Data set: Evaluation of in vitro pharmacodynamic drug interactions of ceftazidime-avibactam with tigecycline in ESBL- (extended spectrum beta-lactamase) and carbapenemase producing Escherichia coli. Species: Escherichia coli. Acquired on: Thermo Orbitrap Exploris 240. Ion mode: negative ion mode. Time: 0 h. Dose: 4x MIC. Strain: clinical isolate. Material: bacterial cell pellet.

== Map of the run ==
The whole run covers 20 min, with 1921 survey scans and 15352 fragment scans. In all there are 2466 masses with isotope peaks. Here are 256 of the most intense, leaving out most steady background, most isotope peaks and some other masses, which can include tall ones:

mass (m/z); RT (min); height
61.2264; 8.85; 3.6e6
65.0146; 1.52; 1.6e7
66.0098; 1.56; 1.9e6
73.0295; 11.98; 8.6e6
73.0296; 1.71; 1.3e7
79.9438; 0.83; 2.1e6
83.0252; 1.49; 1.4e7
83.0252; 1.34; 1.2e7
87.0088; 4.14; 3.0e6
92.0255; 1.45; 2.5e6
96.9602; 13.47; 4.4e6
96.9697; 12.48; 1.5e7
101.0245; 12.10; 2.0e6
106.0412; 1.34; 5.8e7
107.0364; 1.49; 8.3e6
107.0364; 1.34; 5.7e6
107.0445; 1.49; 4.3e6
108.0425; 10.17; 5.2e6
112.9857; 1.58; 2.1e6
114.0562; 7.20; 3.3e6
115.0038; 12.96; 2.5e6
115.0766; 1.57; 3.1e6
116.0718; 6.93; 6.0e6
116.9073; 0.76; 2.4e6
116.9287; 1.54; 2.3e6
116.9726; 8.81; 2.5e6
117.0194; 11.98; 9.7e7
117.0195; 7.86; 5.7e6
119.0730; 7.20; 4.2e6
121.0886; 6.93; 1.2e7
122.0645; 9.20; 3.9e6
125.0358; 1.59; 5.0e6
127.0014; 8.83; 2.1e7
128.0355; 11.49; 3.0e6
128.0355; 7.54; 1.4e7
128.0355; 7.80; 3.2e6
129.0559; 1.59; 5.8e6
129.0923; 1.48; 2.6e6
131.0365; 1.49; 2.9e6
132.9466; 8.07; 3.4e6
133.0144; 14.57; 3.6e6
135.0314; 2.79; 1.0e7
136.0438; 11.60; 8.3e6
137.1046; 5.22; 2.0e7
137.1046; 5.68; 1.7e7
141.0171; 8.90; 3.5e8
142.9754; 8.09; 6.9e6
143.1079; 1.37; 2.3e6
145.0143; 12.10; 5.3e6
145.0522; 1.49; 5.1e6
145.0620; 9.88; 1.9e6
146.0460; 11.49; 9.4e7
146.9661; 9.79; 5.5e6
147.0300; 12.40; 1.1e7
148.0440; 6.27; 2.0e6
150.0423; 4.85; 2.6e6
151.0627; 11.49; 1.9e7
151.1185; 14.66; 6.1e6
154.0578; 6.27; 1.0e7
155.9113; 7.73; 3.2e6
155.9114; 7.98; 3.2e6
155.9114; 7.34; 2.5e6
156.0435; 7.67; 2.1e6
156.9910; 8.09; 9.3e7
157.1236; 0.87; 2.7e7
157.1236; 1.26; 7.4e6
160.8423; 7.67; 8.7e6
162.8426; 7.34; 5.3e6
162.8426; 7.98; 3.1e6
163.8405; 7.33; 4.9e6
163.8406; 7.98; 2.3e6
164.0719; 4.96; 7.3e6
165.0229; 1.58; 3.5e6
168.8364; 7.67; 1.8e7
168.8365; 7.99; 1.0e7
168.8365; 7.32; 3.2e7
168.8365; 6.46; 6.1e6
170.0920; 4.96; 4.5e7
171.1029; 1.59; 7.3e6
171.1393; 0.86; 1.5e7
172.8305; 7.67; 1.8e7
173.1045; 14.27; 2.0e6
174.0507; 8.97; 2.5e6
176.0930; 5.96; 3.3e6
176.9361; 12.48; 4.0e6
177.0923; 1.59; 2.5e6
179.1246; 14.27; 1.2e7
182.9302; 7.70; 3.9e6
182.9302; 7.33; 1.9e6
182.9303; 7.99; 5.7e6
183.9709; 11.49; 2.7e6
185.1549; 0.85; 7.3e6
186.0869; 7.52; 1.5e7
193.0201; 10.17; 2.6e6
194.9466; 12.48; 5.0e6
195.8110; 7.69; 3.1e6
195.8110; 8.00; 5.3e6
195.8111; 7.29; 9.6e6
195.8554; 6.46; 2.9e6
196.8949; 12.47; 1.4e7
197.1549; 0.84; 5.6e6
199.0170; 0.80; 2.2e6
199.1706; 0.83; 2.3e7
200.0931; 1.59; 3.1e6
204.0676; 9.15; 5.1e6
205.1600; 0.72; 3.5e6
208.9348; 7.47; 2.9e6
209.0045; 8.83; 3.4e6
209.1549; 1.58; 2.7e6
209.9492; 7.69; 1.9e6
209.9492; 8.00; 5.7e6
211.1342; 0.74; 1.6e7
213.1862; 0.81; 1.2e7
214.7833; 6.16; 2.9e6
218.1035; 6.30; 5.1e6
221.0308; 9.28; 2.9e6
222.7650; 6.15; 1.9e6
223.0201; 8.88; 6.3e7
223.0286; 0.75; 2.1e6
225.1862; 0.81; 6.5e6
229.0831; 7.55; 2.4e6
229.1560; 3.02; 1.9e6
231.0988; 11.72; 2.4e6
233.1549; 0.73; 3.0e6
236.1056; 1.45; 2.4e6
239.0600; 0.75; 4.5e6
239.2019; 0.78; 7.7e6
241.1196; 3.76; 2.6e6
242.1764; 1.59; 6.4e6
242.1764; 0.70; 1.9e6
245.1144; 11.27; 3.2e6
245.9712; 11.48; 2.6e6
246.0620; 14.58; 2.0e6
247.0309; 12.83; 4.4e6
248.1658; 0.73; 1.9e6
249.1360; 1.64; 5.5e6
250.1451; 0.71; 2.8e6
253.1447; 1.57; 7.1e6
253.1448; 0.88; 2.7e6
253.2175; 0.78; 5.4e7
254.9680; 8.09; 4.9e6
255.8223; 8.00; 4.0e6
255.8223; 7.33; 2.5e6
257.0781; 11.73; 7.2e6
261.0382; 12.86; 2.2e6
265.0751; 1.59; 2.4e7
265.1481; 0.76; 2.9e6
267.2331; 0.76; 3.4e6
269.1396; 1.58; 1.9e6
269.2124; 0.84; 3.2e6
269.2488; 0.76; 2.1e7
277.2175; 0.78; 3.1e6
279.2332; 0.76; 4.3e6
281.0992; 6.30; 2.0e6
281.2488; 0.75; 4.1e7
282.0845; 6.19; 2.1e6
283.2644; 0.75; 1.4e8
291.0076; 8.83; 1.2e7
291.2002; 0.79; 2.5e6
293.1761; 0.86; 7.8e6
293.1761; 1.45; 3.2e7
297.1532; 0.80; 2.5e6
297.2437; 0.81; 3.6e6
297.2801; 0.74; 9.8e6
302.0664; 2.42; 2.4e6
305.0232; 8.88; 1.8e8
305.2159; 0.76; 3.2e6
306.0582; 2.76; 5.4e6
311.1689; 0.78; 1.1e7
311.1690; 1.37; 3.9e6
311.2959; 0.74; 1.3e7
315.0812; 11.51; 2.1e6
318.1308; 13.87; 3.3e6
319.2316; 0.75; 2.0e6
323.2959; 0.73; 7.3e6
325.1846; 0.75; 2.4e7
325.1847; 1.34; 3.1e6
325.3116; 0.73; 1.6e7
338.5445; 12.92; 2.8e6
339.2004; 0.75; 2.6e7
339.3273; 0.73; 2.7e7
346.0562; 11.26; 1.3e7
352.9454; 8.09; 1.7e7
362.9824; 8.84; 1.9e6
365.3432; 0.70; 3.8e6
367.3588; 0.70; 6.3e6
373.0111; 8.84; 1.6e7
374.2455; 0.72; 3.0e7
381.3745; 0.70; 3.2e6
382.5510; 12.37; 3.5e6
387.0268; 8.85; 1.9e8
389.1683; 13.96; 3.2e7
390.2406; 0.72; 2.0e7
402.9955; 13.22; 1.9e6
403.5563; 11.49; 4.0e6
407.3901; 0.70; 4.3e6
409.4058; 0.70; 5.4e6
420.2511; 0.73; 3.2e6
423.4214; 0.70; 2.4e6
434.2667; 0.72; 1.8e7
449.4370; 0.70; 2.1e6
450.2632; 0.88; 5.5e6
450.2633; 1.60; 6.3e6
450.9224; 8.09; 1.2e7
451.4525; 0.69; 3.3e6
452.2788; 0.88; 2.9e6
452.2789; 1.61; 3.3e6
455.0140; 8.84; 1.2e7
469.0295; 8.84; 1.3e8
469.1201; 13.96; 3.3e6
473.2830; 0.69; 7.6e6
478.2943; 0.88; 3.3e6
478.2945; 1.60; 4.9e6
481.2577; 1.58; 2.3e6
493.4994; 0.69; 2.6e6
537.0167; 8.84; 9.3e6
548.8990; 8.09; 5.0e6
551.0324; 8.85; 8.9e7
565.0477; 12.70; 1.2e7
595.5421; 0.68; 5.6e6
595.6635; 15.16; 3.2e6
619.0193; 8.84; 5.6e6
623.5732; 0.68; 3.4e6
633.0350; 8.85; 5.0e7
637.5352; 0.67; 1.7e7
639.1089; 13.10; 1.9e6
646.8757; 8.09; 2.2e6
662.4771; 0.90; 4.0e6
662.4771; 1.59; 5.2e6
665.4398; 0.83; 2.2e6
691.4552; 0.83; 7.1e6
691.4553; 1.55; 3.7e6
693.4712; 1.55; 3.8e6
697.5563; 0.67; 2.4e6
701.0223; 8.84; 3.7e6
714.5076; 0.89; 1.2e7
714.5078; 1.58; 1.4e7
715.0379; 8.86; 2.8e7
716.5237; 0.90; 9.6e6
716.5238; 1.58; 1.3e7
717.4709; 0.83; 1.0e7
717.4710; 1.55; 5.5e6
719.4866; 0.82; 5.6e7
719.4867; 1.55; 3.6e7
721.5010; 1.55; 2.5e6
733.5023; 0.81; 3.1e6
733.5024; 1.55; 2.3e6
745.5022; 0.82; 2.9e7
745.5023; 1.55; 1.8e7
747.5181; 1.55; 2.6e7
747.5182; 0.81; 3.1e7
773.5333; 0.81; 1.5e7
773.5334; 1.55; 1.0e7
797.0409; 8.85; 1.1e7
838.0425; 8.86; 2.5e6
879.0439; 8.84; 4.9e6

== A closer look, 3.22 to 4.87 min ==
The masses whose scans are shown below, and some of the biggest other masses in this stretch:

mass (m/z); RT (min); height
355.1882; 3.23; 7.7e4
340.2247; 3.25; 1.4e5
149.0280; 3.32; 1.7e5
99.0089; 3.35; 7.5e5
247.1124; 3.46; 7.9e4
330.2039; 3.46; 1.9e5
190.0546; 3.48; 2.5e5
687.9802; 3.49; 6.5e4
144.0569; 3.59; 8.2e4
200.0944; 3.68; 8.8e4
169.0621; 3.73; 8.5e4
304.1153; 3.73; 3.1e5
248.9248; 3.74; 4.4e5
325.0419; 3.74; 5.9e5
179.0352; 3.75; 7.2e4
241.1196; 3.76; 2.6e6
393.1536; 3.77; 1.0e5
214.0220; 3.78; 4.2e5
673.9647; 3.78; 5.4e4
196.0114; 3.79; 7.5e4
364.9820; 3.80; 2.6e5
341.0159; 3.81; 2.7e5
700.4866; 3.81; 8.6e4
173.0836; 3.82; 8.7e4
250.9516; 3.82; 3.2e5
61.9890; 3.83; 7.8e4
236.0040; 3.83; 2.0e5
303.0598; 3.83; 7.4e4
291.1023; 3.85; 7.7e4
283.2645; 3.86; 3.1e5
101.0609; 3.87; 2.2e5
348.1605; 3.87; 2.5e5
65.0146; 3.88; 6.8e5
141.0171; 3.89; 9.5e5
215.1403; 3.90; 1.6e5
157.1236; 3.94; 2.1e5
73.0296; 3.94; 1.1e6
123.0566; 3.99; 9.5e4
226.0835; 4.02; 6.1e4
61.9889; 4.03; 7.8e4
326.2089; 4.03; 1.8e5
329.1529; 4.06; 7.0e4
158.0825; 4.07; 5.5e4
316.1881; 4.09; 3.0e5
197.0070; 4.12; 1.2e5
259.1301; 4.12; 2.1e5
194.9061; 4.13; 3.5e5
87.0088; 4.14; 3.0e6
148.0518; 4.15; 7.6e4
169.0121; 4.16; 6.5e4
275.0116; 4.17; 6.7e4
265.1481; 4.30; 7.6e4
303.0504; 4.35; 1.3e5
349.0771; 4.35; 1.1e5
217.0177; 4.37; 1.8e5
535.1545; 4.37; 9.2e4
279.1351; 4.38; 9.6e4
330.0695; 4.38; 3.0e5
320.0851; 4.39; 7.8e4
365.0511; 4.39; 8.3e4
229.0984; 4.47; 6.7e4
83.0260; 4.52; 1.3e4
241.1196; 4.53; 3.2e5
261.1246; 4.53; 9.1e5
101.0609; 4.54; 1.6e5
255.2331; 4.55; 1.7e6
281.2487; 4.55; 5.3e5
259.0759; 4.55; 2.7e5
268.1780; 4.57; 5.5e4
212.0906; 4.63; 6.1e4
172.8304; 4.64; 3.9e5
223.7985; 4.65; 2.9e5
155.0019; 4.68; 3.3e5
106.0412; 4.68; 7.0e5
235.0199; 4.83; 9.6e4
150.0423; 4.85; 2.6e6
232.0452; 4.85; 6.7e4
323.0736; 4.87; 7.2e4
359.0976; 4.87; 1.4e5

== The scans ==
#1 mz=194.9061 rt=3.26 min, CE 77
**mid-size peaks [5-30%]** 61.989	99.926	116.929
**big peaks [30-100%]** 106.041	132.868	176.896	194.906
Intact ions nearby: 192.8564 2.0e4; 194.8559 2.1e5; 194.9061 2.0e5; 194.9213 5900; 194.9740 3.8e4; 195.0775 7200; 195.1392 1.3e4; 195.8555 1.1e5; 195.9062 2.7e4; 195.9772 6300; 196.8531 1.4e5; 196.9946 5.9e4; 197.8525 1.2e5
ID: Likely inorganic or metal-containing ion. The spectrum may be mixed.

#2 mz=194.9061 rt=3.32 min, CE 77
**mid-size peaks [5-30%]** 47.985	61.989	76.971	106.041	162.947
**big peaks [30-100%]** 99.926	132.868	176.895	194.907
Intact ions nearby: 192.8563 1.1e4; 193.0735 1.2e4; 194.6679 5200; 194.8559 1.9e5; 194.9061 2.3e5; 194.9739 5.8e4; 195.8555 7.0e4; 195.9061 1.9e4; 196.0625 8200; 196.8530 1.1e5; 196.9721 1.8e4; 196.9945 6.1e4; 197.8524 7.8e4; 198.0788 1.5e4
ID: Likely inorganic or metal-containing ion. A better scan would help confirm this. The spectrum may be mixed.

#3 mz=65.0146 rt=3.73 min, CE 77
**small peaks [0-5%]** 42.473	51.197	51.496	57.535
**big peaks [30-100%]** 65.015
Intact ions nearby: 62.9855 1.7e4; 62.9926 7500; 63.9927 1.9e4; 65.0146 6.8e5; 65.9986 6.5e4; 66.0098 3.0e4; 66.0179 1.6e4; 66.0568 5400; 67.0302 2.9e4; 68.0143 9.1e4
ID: Tentative composition C3HN2-. A better scan would help confirm this.

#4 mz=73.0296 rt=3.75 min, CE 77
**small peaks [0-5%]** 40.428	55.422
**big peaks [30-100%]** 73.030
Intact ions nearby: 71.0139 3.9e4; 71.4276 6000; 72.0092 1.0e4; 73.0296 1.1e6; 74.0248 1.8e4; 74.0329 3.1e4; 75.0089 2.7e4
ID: Tentative composition C3H5O2-. A better scan would help confirm this.

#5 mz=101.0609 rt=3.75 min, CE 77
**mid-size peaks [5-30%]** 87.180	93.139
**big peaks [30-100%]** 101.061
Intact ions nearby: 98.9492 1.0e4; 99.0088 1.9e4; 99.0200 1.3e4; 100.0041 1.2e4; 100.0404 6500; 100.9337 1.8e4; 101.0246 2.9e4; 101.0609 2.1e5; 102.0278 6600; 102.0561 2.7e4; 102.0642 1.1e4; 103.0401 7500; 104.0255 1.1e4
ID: Tentative composition C5H9O2-. A better scan would help confirm this.

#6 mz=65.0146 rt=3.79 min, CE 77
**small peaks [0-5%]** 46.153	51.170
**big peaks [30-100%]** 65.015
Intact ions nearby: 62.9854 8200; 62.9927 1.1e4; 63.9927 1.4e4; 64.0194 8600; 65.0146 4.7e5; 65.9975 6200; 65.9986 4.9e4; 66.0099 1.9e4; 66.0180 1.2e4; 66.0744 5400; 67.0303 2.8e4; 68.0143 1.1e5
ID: Tentative composition C3HN2-. A better scan would help confirm this.

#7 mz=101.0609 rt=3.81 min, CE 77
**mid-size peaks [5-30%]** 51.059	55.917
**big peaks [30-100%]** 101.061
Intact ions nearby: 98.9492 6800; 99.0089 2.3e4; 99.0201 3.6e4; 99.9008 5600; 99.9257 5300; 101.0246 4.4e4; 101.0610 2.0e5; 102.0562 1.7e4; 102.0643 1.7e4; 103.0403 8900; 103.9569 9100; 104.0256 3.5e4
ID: Tentative composition C5H9O2-. A better scan would help confirm this.

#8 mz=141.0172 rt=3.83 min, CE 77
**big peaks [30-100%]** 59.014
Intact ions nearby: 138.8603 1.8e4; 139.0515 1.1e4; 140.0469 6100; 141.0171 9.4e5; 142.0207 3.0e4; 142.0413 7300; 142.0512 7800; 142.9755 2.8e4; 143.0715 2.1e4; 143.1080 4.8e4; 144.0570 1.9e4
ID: Likely salt cluster ion: C4H6O4Na-. A better scan would help confirm this.

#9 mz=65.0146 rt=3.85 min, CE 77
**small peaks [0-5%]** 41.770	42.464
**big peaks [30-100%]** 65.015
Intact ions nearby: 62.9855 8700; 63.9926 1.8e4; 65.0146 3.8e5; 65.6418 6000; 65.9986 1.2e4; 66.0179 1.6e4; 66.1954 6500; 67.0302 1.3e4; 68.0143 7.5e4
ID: Tentative composition C3HN2-. A better scan would help confirm this.

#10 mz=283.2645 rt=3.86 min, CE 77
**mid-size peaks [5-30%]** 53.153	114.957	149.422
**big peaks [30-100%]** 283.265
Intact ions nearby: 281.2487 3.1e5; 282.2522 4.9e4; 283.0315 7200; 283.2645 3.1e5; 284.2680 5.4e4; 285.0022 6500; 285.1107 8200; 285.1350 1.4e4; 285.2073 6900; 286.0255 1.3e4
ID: Composition C18H35O2-; not identified further. A better scan would help confirm this.

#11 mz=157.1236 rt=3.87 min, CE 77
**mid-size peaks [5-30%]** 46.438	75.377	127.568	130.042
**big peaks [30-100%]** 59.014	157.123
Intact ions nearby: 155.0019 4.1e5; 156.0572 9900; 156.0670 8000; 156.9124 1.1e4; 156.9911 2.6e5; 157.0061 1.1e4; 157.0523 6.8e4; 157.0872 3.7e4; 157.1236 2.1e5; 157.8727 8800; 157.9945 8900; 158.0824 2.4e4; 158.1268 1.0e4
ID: C9H17O2-; most likely C9H18O2 as [M-H]-. No structure assigned. The spectrum may be mixed.
Candidates for C9H18O2 [M-H]-, with the chance of each:
- 3,5,5-trimethyl-hexanoic acid, CC(CC(=O)O)CC(C)(C)C: 10%
- other: 90%
Peak assignments:
- 59.014: C2H3O2- loss of C7H14
- 157.123: C9H17O2- (precursor)

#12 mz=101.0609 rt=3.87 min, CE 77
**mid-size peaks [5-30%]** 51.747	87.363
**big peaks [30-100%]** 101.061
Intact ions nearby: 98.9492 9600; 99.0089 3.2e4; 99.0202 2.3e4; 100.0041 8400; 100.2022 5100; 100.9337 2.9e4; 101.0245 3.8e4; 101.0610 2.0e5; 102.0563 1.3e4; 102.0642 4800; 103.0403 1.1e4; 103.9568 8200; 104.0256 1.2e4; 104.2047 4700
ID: Composition C5H9O2-; not identified further. A better scan would help confirm this.

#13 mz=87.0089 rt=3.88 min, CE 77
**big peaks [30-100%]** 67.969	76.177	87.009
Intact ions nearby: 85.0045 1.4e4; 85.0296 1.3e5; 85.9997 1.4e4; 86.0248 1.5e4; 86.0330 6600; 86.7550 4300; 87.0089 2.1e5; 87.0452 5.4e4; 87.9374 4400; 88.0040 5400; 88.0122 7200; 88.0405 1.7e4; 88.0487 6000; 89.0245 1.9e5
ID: Tentative composition C3H3O3-. A better scan would help confirm this.

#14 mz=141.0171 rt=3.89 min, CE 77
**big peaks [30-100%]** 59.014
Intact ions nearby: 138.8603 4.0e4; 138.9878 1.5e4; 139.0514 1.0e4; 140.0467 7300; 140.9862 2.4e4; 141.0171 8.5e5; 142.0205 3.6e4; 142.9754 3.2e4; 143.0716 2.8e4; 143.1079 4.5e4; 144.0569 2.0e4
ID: Likely salt cluster ion: C4H6O4Na-. A better scan would help confirm this.

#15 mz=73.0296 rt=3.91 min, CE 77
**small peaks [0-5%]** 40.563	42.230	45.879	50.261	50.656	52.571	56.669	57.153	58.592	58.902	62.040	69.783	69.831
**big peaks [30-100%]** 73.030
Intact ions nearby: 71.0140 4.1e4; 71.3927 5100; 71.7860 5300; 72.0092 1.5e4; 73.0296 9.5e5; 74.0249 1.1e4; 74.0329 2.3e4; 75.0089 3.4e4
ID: Composition C3H5O2-; not identified further.

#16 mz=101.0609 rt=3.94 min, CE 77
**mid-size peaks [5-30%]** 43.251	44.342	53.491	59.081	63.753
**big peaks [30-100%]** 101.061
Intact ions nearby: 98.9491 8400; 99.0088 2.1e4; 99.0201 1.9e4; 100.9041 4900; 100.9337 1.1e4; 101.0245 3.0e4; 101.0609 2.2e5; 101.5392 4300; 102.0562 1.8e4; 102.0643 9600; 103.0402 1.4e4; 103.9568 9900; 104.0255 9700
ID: Composition C5H9O2-; not identified further. A better scan would help confirm this.

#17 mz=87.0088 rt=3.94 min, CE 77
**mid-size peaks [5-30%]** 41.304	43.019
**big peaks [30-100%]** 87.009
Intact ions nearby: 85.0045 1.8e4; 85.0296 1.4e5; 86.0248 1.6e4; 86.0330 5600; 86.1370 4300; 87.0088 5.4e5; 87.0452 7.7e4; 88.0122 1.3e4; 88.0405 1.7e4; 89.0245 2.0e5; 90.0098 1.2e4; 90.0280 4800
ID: Composition C3H3O3-; not identified further. A better scan would help confirm this.
Peak assignments:
- 43.019: C2H3O- loss of CO2
- 87.009: C3H3O3- (precursor)

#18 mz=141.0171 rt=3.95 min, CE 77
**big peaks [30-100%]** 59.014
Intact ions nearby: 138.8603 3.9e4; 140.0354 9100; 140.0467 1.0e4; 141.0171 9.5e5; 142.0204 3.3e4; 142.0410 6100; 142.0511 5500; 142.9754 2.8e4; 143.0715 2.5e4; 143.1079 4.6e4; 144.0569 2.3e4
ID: Likely salt cluster ion: C4H6O4Na-. A better scan would help confirm this.

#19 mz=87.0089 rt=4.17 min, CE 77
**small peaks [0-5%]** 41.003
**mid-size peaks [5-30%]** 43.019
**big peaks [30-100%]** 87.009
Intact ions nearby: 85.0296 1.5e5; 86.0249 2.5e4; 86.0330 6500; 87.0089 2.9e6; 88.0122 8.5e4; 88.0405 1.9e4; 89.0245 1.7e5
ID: Composition C3H3O3-; not identified further.
Peak assignments:
- 41.003: C2HO- loss of CH2O2
- 43.019: C2H3O- loss of CO2
- 87.009: C3H3O3- (precursor)

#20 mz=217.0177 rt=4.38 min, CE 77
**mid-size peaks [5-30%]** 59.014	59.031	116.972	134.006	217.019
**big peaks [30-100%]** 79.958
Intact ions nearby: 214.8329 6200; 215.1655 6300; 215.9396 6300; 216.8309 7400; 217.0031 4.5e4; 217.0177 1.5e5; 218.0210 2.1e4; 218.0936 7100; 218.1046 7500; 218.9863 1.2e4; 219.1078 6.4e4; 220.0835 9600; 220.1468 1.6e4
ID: C8H9O5S-; most likely C8H10O5S as [M-H]-. No structure assigned.
Candidates for C8H10O5S [M-H]-, with the chance of each:
- O=S(=O)(O)c1cccc(C(O)CO)c1 (in silico): 7%
- Tyrosol 4-sulfate, O=S(=O)(O)Oc1ccc(CCO)cc1: 3%
- other: 90%
Peak assignments:
- 59.014: C2H3O2-
- 217.019: C8H9O5S- (precursor)

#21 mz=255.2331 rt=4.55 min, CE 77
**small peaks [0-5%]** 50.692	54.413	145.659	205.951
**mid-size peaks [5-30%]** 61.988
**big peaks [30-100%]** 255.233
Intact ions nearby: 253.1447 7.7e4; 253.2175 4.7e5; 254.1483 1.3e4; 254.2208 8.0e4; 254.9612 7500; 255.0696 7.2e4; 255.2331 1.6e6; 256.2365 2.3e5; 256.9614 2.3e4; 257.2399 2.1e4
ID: Composition C16H31O2-; not identified further. A better scan would help confirm this.

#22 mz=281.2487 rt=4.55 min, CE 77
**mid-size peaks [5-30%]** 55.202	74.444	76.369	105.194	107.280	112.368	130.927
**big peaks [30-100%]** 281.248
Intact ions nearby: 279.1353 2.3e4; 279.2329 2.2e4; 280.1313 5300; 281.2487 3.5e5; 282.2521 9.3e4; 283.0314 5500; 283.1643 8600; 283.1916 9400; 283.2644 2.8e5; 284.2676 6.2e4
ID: Tentative composition C18H33O2-. A better scan would help confirm this.

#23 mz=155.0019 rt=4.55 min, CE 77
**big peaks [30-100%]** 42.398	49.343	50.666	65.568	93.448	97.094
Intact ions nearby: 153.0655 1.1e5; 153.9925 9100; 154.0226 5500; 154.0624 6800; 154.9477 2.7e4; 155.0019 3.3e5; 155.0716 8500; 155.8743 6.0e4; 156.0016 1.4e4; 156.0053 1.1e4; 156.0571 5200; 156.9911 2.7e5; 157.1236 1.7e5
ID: Tentative composition C3H7O5S-. A better scan would help confirm this. Some main peaks are unassigned, so the spectrum may be mixed.

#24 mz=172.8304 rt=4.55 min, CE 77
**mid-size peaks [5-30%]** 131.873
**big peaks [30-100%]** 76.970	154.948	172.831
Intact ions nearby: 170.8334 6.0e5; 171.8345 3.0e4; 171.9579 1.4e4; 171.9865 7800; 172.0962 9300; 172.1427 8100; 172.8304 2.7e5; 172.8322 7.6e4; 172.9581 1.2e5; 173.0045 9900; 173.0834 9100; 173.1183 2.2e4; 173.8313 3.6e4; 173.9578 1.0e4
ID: Likely inorganic or metal-containing ion. A better scan would help confirm this.

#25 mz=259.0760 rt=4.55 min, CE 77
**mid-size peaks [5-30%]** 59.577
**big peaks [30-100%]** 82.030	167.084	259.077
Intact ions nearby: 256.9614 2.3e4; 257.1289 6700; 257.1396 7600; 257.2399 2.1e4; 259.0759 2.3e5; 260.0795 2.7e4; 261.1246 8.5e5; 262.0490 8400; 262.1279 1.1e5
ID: [M-H]- of C10H16N2O4S; a weak lead is PyroGlu-Met, CSCCC(NC(=O)C1CCC(=O)N1)C(=O)O or something close to it. A better scan would help confirm this.
Peak assignments:
- 82.030: C4H4NO-
- 167.084: C8H11N2O2- loss of C2H4O2S
- 259.077: C10H15N2O4S- (precursor)

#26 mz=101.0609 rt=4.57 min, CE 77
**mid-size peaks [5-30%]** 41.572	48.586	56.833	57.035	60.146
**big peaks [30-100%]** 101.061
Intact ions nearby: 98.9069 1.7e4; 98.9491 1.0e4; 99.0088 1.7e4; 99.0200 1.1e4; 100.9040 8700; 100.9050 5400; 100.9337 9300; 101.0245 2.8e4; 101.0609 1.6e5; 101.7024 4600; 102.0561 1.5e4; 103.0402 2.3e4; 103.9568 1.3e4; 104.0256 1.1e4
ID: Composition C5H9O2-; not identified further. A better scan would help confirm this.

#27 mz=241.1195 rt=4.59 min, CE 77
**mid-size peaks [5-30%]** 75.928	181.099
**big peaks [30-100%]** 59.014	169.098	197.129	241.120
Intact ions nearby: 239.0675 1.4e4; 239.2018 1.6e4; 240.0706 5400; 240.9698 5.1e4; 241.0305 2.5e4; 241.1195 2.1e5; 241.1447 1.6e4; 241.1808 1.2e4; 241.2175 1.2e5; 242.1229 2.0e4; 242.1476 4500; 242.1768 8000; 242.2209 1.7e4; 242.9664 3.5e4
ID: Composition C11H17N2O4-; not identified further.
Peak assignments:
- 59.014: C2H3O2-
- 169.098: C8H13N2O2- loss of C3H4O2
- 181.099: C9H13N2O2- loss of C2H4O2
- 197.129: C10H17N2O2- loss of CO2
- 241.120: C11H17N2O4- (precursor)

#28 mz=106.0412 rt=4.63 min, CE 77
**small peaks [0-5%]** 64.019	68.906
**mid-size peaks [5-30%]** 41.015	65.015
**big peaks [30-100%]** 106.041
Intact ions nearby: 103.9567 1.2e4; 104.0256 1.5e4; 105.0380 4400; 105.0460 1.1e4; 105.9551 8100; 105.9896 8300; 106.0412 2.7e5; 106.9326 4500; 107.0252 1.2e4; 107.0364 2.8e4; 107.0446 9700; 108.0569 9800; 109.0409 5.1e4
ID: C5H4N3-; most likely C5H5N3 as [M-H]-. No structure assigned.
Candidates for C5H5N3 [M-H]-, with the chance of each:
- 5-ethynyl-1H-imidazol-2-amine, C#Cc1cnc(N)[nH]1: 11%
- CC(CC#N)=NC#N (in silico): 4%
- other: 85%
Peak assignments:
- 64.019: C4H2N- loss of CH2N2
- 65.015: C3HN2- loss of C2H3N
- 106.041: C5H4N3- (precursor)

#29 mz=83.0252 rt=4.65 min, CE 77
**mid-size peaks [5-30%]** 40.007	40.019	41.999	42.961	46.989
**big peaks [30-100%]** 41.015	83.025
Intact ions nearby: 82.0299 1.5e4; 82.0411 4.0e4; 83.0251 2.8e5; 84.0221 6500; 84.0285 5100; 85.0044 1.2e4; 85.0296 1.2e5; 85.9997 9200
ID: Composition C3H3N2O-; not identified further.
Peak assignments:
- 40.019: C2H2N- loss of HNCO
- 41.999: CNO- loss of C2H3N
- 83.025: C3H3N2O- (precursor)

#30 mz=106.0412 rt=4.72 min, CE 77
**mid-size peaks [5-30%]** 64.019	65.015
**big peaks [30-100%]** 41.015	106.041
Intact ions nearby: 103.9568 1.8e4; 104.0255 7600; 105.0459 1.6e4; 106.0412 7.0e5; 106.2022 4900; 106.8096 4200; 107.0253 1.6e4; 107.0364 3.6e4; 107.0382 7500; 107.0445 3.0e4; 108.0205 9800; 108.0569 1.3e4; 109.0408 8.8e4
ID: C5H4N3-; most likely C5H5N3 as [M-H]-. No structure assigned.
Candidates for C5H5N3 [M-H]-, with the chance of each:
- 5-ethynyl-1H-imidazol-2-amine, C#Cc1cnc(N)[nH]1: 11%
- CC(CC#N)=NC#N (in silico): 4%
- other: 85%
Peak assignments:
- 64.019: C4H2N- loss of CH2N2
- 65.015: C3HN2- loss of C2H3N
- 106.041: C5H4N3- (precursor)

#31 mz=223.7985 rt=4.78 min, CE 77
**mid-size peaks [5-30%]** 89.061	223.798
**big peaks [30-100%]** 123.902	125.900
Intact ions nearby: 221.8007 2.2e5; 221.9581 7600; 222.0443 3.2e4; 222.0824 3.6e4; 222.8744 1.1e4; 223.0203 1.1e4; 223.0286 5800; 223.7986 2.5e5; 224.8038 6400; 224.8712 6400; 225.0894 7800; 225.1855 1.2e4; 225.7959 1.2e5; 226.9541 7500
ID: Likely inorganic or metal-containing ion. A better scan would help confirm this.

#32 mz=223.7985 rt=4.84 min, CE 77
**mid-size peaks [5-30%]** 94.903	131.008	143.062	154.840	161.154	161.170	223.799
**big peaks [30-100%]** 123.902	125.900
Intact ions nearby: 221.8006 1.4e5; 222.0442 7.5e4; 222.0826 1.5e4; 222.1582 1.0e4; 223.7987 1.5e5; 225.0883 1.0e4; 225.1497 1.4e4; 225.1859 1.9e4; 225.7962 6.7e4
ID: Likely inorganic or metal-containing ion.

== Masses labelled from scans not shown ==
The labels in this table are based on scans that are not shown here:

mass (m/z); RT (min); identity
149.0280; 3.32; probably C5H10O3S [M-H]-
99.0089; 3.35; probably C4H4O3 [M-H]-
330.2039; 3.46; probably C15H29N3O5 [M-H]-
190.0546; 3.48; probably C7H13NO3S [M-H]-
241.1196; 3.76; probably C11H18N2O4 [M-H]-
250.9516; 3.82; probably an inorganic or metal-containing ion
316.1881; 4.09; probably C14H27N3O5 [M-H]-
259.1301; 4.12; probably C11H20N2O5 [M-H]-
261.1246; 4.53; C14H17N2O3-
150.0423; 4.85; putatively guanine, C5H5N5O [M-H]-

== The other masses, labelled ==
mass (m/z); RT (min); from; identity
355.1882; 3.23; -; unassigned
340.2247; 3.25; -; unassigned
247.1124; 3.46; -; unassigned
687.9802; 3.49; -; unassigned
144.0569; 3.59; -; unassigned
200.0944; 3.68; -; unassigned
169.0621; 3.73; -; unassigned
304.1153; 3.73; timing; probably [M+NO3]- of the molecule that gives 241.1196 (C11H18N2O4)
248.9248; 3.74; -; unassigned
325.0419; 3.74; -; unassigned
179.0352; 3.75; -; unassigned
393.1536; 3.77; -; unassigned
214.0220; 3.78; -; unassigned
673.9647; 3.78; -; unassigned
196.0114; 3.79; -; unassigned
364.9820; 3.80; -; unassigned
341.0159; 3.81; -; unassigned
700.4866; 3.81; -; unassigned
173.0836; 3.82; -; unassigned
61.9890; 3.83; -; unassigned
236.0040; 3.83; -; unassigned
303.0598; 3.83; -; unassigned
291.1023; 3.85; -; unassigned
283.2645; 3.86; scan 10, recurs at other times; probably C18H35O2- (perhaps background, or a peak's tail)
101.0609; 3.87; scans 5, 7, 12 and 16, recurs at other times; tentatively C5H9O2- (perhaps background, or a peak's tail)
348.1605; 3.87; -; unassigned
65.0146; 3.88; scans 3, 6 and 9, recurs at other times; tentatively C3HN2- (perhaps background, or a peak's tail)
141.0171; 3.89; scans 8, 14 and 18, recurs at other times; probably a salt cluster ion (perhaps background, or a peak's tail)
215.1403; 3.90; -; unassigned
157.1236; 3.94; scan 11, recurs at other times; probably C9H18O2 [M-H]- (the spectrum may be mixed) (perhaps background, or a peak's tail)
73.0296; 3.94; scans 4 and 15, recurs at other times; tentatively C3H5O2- (perhaps background, or a peak's tail)
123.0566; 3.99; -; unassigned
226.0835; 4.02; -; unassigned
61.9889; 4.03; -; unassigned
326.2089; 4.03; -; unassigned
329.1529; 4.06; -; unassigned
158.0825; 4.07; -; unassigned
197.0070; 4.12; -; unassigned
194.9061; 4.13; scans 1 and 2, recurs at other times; probably an inorganic or metal-containing ion (perhaps background, or a peak's tail)
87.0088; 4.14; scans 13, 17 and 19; tentatively C3H3O3-
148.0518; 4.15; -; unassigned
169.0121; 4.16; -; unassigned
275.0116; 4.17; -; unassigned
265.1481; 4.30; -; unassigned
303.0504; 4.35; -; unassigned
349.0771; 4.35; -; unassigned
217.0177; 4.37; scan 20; probably C8H10O5S [M-H]-
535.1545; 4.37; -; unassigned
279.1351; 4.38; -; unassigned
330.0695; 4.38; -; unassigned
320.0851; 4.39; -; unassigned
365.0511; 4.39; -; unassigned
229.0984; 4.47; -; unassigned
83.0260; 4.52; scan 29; C3H3N2O-
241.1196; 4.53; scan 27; C11H17N2O4-
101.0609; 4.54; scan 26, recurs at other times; probably C5H9O2- (perhaps background, or a peak's tail)
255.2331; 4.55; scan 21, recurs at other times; probably C16H31O2- (perhaps background, or a peak's tail)
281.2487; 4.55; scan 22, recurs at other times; tentatively C18H33O2- (perhaps background, or a peak's tail)
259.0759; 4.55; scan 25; tentatively PyroGlu-Met or an isomer, C10H16N2O4S [M-H]-
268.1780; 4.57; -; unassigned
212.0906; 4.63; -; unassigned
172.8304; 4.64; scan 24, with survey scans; probably an isotope peak of 170.8334
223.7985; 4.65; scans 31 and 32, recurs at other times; probably an inorganic or metal-containing ion (perhaps background, or a peak's tail)
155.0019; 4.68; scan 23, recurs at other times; tentatively C3H7O5S- (the spectrum may be mixed) (perhaps background, or a peak's tail)
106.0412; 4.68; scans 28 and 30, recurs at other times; probably C5H5N3 [M-H]- (perhaps background, or a peak's tail)
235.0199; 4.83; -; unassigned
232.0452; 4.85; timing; probably [M-H+CH3COONa]- of the molecule that gives 150.0423 (putatively guanine)
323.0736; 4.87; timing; probably [2M+Na-2H]- of the molecule that gives 150.0423 (putatively guanine)
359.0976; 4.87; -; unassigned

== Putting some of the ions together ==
- At 3.76 min, 2 masses probably come from one molecule, C11H18N2O4: 241.1196 [M-H]- and 304.1153 [M+NO3]-.
- At 4.85 min, 3 masses probably come from one molecule, putatively guanine (C5H5N5O): 150.0423 [M-H]-, 232.0452 [M-H+CH3COONa]- and 323.0736 [2M+Na-2H]-.